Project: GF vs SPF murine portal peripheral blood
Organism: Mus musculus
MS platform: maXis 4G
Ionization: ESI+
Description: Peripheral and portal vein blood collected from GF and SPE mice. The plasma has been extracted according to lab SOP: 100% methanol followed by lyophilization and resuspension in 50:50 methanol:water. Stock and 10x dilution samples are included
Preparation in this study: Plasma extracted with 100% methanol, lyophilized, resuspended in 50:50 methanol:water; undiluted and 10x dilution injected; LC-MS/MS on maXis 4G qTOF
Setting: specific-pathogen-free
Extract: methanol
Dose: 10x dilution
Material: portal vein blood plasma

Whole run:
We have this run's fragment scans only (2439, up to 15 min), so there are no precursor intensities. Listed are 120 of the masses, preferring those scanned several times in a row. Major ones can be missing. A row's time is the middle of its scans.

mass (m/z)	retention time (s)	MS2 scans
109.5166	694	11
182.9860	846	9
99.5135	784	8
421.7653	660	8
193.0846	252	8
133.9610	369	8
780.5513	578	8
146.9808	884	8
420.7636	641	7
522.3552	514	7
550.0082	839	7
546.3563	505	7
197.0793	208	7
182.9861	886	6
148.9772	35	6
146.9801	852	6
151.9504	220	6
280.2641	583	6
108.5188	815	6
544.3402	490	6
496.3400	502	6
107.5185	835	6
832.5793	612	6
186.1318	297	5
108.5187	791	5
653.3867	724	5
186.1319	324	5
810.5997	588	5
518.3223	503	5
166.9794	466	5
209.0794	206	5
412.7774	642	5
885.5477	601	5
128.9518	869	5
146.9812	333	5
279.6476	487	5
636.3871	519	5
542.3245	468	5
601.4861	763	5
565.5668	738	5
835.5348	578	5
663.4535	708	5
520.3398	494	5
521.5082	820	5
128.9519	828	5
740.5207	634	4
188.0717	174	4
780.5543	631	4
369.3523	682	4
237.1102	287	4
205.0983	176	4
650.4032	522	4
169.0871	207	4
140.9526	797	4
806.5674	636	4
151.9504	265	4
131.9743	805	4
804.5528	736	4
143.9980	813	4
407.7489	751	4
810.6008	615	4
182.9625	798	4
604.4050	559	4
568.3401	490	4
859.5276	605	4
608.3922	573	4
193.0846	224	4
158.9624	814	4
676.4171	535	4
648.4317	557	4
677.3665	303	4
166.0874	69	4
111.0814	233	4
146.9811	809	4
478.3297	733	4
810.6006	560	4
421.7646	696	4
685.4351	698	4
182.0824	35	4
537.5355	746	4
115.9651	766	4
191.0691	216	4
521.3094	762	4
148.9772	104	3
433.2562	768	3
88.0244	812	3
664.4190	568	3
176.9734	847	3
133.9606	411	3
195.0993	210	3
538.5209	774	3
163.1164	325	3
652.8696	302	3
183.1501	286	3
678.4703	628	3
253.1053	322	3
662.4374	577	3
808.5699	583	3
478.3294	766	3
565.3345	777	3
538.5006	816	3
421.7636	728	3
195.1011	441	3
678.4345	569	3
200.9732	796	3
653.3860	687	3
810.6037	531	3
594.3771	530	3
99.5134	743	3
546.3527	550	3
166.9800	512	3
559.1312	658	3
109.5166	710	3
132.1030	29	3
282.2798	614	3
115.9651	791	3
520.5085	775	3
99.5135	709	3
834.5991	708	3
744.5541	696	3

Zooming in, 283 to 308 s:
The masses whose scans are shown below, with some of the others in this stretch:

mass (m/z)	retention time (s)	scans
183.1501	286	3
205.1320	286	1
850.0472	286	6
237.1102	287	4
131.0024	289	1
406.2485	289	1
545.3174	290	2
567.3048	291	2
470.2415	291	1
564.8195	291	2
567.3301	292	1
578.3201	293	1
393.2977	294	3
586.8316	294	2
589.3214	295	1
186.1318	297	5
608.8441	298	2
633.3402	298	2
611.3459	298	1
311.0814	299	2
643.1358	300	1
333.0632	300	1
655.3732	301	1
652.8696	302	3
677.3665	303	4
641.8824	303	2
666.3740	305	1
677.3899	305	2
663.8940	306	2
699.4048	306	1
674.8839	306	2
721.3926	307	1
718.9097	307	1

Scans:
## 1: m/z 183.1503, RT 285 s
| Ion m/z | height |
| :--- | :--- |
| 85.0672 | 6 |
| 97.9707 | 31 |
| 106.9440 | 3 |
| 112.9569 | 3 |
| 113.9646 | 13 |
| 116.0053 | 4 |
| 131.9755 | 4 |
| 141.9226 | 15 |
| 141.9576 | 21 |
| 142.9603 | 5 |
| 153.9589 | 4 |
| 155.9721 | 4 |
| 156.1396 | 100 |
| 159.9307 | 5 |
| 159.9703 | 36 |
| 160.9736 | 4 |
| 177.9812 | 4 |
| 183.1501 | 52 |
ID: Ion C10H19N2O+, likely [M+H]+ of C10H18N2O; structure open.

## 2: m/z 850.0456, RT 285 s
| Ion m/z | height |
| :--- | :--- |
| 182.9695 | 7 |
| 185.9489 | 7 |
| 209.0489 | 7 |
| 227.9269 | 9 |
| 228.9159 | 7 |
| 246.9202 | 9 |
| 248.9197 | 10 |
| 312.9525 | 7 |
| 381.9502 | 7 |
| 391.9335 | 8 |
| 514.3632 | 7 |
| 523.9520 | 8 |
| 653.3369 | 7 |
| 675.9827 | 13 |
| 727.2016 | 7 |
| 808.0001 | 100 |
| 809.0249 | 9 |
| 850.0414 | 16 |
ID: Neutral losses: C3H6 to 808.0001.

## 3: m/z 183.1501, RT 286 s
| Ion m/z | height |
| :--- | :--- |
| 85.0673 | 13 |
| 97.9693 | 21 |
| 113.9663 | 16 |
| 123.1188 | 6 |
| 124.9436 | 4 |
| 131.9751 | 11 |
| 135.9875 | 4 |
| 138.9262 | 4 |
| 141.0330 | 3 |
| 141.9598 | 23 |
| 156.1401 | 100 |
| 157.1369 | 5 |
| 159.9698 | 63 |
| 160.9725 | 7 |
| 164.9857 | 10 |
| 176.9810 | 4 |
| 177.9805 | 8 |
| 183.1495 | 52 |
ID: The ion is C10H19N2O+. A better scan would help confirm this.

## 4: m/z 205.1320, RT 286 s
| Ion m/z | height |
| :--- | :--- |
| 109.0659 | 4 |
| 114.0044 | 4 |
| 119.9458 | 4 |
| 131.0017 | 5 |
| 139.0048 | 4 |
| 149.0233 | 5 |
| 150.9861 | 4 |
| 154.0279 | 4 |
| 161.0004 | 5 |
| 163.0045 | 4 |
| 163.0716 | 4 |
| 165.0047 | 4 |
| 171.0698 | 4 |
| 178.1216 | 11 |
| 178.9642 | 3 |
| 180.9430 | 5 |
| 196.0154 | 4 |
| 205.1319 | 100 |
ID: Appears at about the same time as scan 1, and the two masses fit one molecule, C10H18N2O, as [M+H]+ there and [M+Na]+ here. The ion is then C10H18N2NaO+.

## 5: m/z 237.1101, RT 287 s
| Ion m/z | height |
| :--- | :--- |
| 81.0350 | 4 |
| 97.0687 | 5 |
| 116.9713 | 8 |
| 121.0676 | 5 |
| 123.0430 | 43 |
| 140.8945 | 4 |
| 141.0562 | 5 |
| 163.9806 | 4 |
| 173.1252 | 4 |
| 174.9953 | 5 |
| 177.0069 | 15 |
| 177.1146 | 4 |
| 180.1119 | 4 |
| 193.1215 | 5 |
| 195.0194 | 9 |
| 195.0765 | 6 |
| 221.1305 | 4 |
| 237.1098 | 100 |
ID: Tentative composition C11H18NaO4+.

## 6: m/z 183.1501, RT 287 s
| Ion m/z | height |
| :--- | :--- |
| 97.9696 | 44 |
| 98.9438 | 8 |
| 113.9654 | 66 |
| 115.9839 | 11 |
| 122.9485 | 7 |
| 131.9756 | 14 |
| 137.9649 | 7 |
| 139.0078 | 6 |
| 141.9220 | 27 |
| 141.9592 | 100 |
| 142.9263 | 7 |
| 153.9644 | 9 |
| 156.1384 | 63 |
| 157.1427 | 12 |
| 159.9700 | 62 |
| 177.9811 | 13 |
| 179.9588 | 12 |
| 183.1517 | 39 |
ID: Likely inorganic or metal-containing ion. Confidence 0.80.

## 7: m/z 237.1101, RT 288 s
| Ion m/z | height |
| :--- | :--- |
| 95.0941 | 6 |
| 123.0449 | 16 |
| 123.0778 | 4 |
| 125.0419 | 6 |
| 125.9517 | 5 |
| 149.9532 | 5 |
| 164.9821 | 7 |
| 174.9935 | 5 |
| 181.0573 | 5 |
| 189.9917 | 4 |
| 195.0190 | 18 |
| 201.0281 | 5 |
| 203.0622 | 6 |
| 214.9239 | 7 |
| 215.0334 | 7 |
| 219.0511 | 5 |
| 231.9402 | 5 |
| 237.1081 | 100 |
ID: No confident match or formula.

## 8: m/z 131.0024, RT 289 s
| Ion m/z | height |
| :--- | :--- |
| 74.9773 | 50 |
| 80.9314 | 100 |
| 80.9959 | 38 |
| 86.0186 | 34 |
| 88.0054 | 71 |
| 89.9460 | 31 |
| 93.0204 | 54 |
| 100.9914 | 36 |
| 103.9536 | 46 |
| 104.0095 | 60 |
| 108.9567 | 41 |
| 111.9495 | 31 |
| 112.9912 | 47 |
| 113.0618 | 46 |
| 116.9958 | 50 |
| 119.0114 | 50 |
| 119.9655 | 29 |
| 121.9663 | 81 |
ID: Neutral losses: H2O to 112.9912, CH2O to 100.9914.

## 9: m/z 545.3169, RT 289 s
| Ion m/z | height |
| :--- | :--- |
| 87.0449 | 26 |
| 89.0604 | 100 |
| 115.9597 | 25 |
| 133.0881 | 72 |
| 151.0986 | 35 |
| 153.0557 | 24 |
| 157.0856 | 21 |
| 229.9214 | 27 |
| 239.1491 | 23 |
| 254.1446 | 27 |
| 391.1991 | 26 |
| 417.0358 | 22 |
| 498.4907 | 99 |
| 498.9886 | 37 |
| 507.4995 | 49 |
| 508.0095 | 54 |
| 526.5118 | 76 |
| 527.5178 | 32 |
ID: Tentative composition C24H49O13+. A better scan would help confirm this. Some main peaks are unassigned, so the spectrum may be mixed.

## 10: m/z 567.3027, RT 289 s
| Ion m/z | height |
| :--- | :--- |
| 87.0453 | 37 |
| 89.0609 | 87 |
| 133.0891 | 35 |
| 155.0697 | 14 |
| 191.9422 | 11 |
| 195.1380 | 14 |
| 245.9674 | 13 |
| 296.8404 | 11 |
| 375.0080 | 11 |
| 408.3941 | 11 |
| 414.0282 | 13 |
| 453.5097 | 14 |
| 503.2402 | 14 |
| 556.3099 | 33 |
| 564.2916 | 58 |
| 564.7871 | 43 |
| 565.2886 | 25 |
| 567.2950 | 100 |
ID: Unassigned.

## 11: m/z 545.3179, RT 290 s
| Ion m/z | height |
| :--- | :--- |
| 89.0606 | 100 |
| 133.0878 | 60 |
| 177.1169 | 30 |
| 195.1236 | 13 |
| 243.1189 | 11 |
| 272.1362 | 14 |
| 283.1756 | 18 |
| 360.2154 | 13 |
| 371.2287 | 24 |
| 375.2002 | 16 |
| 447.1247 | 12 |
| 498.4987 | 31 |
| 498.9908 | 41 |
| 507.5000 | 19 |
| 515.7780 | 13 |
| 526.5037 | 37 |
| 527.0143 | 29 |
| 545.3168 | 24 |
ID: Tentative composition C24H49O13+. A better scan would help confirm this. Some main peaks are unassigned, so the spectrum may be mixed.

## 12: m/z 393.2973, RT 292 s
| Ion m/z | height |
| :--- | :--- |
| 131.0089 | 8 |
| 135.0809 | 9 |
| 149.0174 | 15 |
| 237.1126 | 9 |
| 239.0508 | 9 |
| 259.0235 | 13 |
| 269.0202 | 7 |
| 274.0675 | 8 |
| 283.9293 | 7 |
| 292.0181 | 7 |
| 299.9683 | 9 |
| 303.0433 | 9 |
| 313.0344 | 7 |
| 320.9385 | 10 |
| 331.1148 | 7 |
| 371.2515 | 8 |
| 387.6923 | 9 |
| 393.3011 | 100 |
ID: Tentative composition C22H42NaO4+. Another ion of the same compound would help confirm this.

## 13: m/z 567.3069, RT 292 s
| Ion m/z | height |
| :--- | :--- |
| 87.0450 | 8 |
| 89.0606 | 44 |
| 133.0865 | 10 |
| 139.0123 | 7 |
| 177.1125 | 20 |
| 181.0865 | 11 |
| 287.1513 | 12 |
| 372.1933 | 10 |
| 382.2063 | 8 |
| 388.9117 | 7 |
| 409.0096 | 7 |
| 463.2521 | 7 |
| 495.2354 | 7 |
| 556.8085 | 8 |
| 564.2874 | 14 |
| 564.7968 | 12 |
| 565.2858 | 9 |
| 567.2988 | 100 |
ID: No annotation.

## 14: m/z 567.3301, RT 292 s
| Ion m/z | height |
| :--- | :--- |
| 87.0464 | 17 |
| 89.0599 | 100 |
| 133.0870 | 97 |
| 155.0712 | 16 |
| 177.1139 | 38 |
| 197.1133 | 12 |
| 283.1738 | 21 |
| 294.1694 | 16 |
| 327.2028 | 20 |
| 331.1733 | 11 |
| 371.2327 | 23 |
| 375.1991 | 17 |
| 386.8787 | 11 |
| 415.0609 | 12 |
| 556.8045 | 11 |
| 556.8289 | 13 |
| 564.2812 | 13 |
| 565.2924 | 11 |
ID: Tentative composition C32H48NaO7+. Confidence 0.57.
Peaks: 155.0712 C8H11O3+; 331.1733 C14H28NaO7+

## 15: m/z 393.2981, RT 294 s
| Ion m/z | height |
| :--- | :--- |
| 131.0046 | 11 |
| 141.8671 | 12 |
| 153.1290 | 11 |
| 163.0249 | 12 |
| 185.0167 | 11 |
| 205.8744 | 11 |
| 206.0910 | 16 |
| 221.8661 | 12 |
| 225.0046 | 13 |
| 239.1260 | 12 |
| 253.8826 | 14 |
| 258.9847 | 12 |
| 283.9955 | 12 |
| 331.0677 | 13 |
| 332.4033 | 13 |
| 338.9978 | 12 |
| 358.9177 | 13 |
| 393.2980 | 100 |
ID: Tentative composition C22H42NaO4+. Another ion of the same compound would help confirm this. Some main peaks are unassigned, so the spectrum may be mixed.

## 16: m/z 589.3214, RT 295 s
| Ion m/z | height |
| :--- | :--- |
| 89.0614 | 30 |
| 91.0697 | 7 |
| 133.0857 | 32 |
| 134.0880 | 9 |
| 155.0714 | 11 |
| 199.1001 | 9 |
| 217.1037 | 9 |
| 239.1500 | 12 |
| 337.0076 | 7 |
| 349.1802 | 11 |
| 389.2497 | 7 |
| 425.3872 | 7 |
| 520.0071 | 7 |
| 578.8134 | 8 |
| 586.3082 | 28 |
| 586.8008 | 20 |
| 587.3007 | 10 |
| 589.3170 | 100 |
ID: Unassigned.

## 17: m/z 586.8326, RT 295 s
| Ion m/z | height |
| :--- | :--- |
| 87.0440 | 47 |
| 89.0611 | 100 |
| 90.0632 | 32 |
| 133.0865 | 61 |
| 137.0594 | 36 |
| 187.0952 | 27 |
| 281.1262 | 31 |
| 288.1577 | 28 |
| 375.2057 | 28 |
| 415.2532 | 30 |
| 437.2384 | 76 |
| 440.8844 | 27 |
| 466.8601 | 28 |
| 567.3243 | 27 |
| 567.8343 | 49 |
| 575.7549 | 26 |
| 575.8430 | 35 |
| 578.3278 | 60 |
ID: No annotation.

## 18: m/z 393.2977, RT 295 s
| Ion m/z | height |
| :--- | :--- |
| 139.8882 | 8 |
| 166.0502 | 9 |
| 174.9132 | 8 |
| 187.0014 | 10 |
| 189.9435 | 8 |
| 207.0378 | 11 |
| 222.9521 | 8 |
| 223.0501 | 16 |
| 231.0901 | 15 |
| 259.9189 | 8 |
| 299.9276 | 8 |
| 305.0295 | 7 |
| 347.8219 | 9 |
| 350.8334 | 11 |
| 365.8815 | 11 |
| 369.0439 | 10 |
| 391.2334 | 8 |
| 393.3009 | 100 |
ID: Tentative composition C22H42NaO4+. Another ion of the same compound would help confirm this.

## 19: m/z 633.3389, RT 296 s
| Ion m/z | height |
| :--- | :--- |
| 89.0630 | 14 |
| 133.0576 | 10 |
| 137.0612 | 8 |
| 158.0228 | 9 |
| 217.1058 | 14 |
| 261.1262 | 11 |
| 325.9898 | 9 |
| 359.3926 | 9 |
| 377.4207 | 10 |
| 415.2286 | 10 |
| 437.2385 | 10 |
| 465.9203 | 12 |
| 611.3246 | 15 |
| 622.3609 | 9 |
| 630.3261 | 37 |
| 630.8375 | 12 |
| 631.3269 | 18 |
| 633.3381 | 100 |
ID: Unknown.

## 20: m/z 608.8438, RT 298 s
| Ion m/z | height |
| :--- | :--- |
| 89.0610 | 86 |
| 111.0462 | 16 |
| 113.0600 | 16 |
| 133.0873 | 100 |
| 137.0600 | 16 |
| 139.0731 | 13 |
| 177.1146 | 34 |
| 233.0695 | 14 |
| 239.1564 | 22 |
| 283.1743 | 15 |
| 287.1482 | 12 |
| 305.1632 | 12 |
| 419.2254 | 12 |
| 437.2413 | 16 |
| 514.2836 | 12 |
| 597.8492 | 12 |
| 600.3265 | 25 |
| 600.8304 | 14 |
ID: Unknown.

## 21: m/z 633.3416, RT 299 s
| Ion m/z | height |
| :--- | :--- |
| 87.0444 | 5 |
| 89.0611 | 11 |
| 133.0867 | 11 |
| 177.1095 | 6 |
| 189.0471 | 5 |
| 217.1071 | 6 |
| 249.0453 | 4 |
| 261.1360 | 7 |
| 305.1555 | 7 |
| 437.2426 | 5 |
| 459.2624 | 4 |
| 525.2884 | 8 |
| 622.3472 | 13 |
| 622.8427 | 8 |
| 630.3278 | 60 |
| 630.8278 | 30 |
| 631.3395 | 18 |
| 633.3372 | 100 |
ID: No annotation.

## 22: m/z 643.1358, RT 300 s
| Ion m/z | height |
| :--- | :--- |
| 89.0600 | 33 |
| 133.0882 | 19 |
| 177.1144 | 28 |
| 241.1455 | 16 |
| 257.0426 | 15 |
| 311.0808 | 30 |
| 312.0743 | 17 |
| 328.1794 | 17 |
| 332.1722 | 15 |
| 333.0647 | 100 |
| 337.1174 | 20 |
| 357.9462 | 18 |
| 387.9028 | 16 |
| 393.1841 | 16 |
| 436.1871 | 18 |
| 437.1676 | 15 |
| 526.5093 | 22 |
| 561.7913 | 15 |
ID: Tentative composition C24H28N8NaO8S2+. A better scan would help confirm this. Confidence 0.77.
Peaks: 89.0600 C4H9O2+; 177.1144 C9H13N4+

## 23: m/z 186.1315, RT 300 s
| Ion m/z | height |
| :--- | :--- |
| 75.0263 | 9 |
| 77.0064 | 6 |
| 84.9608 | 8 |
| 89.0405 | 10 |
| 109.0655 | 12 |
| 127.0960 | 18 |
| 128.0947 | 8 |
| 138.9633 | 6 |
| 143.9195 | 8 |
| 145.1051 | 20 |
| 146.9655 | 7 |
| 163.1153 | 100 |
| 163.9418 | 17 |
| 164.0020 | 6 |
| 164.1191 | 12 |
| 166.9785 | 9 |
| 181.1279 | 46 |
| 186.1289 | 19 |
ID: No confident match or formula.

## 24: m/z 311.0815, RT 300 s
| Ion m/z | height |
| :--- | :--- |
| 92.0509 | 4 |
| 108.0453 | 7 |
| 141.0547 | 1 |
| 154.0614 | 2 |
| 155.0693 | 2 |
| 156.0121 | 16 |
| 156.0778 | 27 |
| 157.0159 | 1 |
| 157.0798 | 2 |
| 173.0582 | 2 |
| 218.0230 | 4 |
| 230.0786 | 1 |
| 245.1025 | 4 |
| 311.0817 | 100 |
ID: Sulfadimethoxine, C12H14N4O4S, [M+H]+, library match (level 2). SMILES COc1cc(NS(=O)(=O)c2ccc(N)cc2)nc(OC)n1 Alternative with the same formula: Sulfadoxine (COc1ncnc(NS(=O)(=O)c2ccc(N)cc2)c1OC).
Peaks: 92.0509 C6H6N+; 108.0453 C6H6NO+; 154.0614 C6H8N3O2+ loss of C6H7NO2S; 156.0121 C6H6NO2S+ loss of C6H9N3O2; 156.0778 C6H10N3O2+ loss of C6H5NO2S; 218.0230 C6H8N3O4S+ loss of C6H7N; 311.0817 C12H15N4O4S+ (precursor)

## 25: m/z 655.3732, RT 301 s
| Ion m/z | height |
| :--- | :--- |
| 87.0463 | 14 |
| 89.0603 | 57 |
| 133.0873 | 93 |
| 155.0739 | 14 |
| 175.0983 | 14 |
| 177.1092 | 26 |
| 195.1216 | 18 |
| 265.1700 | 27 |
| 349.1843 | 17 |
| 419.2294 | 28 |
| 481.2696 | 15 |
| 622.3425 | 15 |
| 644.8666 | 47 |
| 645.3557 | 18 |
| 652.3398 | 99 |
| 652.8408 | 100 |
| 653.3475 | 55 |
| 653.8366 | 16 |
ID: No confident match or formula.

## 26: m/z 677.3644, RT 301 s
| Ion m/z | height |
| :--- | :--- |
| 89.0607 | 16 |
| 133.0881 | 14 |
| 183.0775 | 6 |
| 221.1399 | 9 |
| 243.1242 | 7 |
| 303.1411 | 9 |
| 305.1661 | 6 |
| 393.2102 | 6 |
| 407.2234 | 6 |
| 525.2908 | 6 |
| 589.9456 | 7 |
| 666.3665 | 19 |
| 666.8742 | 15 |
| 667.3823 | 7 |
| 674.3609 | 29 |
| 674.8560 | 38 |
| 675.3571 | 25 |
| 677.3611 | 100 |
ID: Unknown.

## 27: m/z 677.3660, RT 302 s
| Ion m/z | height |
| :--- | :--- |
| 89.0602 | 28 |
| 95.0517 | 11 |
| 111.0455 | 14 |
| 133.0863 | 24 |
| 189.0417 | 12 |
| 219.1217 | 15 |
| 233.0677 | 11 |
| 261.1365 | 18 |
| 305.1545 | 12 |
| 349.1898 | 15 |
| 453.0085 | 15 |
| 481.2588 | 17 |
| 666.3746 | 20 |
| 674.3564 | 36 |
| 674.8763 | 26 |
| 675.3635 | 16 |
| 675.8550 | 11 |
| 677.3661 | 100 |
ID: Unknown.

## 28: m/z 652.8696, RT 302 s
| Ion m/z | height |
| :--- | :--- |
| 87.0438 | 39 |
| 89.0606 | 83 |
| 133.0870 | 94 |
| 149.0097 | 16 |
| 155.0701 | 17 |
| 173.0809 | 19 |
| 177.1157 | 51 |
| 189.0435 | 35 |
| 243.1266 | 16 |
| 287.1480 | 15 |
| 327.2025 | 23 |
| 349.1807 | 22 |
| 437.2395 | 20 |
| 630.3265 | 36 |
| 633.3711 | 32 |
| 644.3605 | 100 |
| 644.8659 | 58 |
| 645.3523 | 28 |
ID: Unknown.

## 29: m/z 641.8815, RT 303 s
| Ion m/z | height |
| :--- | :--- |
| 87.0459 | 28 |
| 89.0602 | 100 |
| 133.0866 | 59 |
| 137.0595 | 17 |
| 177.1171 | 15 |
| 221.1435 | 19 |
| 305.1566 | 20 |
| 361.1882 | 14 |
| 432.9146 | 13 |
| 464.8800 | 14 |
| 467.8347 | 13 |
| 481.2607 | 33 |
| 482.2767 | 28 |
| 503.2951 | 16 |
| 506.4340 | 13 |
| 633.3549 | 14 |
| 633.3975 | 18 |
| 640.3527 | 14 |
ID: No confident match or formula.

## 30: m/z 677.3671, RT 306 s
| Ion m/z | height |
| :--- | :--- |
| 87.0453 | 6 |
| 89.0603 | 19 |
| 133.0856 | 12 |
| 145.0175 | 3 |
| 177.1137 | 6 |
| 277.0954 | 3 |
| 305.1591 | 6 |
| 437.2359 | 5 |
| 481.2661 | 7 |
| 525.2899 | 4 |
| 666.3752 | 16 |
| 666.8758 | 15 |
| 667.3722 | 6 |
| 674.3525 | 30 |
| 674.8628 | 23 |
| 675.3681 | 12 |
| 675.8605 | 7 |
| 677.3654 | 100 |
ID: No annotation.

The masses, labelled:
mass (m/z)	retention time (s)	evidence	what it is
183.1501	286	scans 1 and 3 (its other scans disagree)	probably C10H18N2O [M+H]+
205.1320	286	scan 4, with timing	probably [M+Na]+ of the molecule that gives 183.1501 (C10H18N2O)
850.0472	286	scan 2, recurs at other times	no label (perhaps background, or a peak's tail)
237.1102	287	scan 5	tentatively C11H18NaO4+
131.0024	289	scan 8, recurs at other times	no label (perhaps background, or a peak's tail)
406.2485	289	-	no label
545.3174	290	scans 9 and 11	tentatively C24H49O13+ (the spectrum may be mixed)
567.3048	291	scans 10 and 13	no label
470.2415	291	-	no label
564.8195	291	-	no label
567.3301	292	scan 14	tentatively C32H48NaO7+
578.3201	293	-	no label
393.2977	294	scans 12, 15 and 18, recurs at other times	tentatively C22H42NaO4+ (perhaps background, or a peak's tail)
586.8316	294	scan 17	no label
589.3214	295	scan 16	no label
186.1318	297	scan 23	no label
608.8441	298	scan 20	no label
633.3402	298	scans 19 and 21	no label
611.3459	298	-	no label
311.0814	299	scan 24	putatively Sulfadimethoxine or an isomer, C12H14N4O4S [M+H]+, often an added standard
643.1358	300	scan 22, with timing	probably [2M+Na]+ of the molecule that gives 311.0814 (putatively Sulfadimethoxine or an isomer), often an added standard
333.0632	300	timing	probably [M+Na]+ of the molecule that gives 311.0814 (putatively Sulfadimethoxine or an isomer), often an added standard
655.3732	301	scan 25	no label
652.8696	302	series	probably an ethoxylated polymer, in a series 44.026 Da apart in neutral mass
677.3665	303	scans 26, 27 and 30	no label
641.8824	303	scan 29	no label
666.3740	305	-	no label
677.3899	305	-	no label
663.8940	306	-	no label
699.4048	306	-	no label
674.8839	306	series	probably an ethoxylated polymer, in a series 44.026 Da apart in neutral mass
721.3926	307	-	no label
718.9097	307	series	probably an ethoxylated polymer, in a series 44.026 Da apart in neutral mass

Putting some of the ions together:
- At 286 s, 2 masses probably come from one molecule, C10H18N2O: 183.1501 [M+H]+ and 205.1320 [M+Na]+.
- At 299 s, 3 masses probably come from one molecule, putatively Sulfadimethoxine or an isomer (C12H14N4O4S), often an added standard: 311.0814 [M+H]+, 333.0632 [M+Na]+ and 643.1358 [2M+Na]+.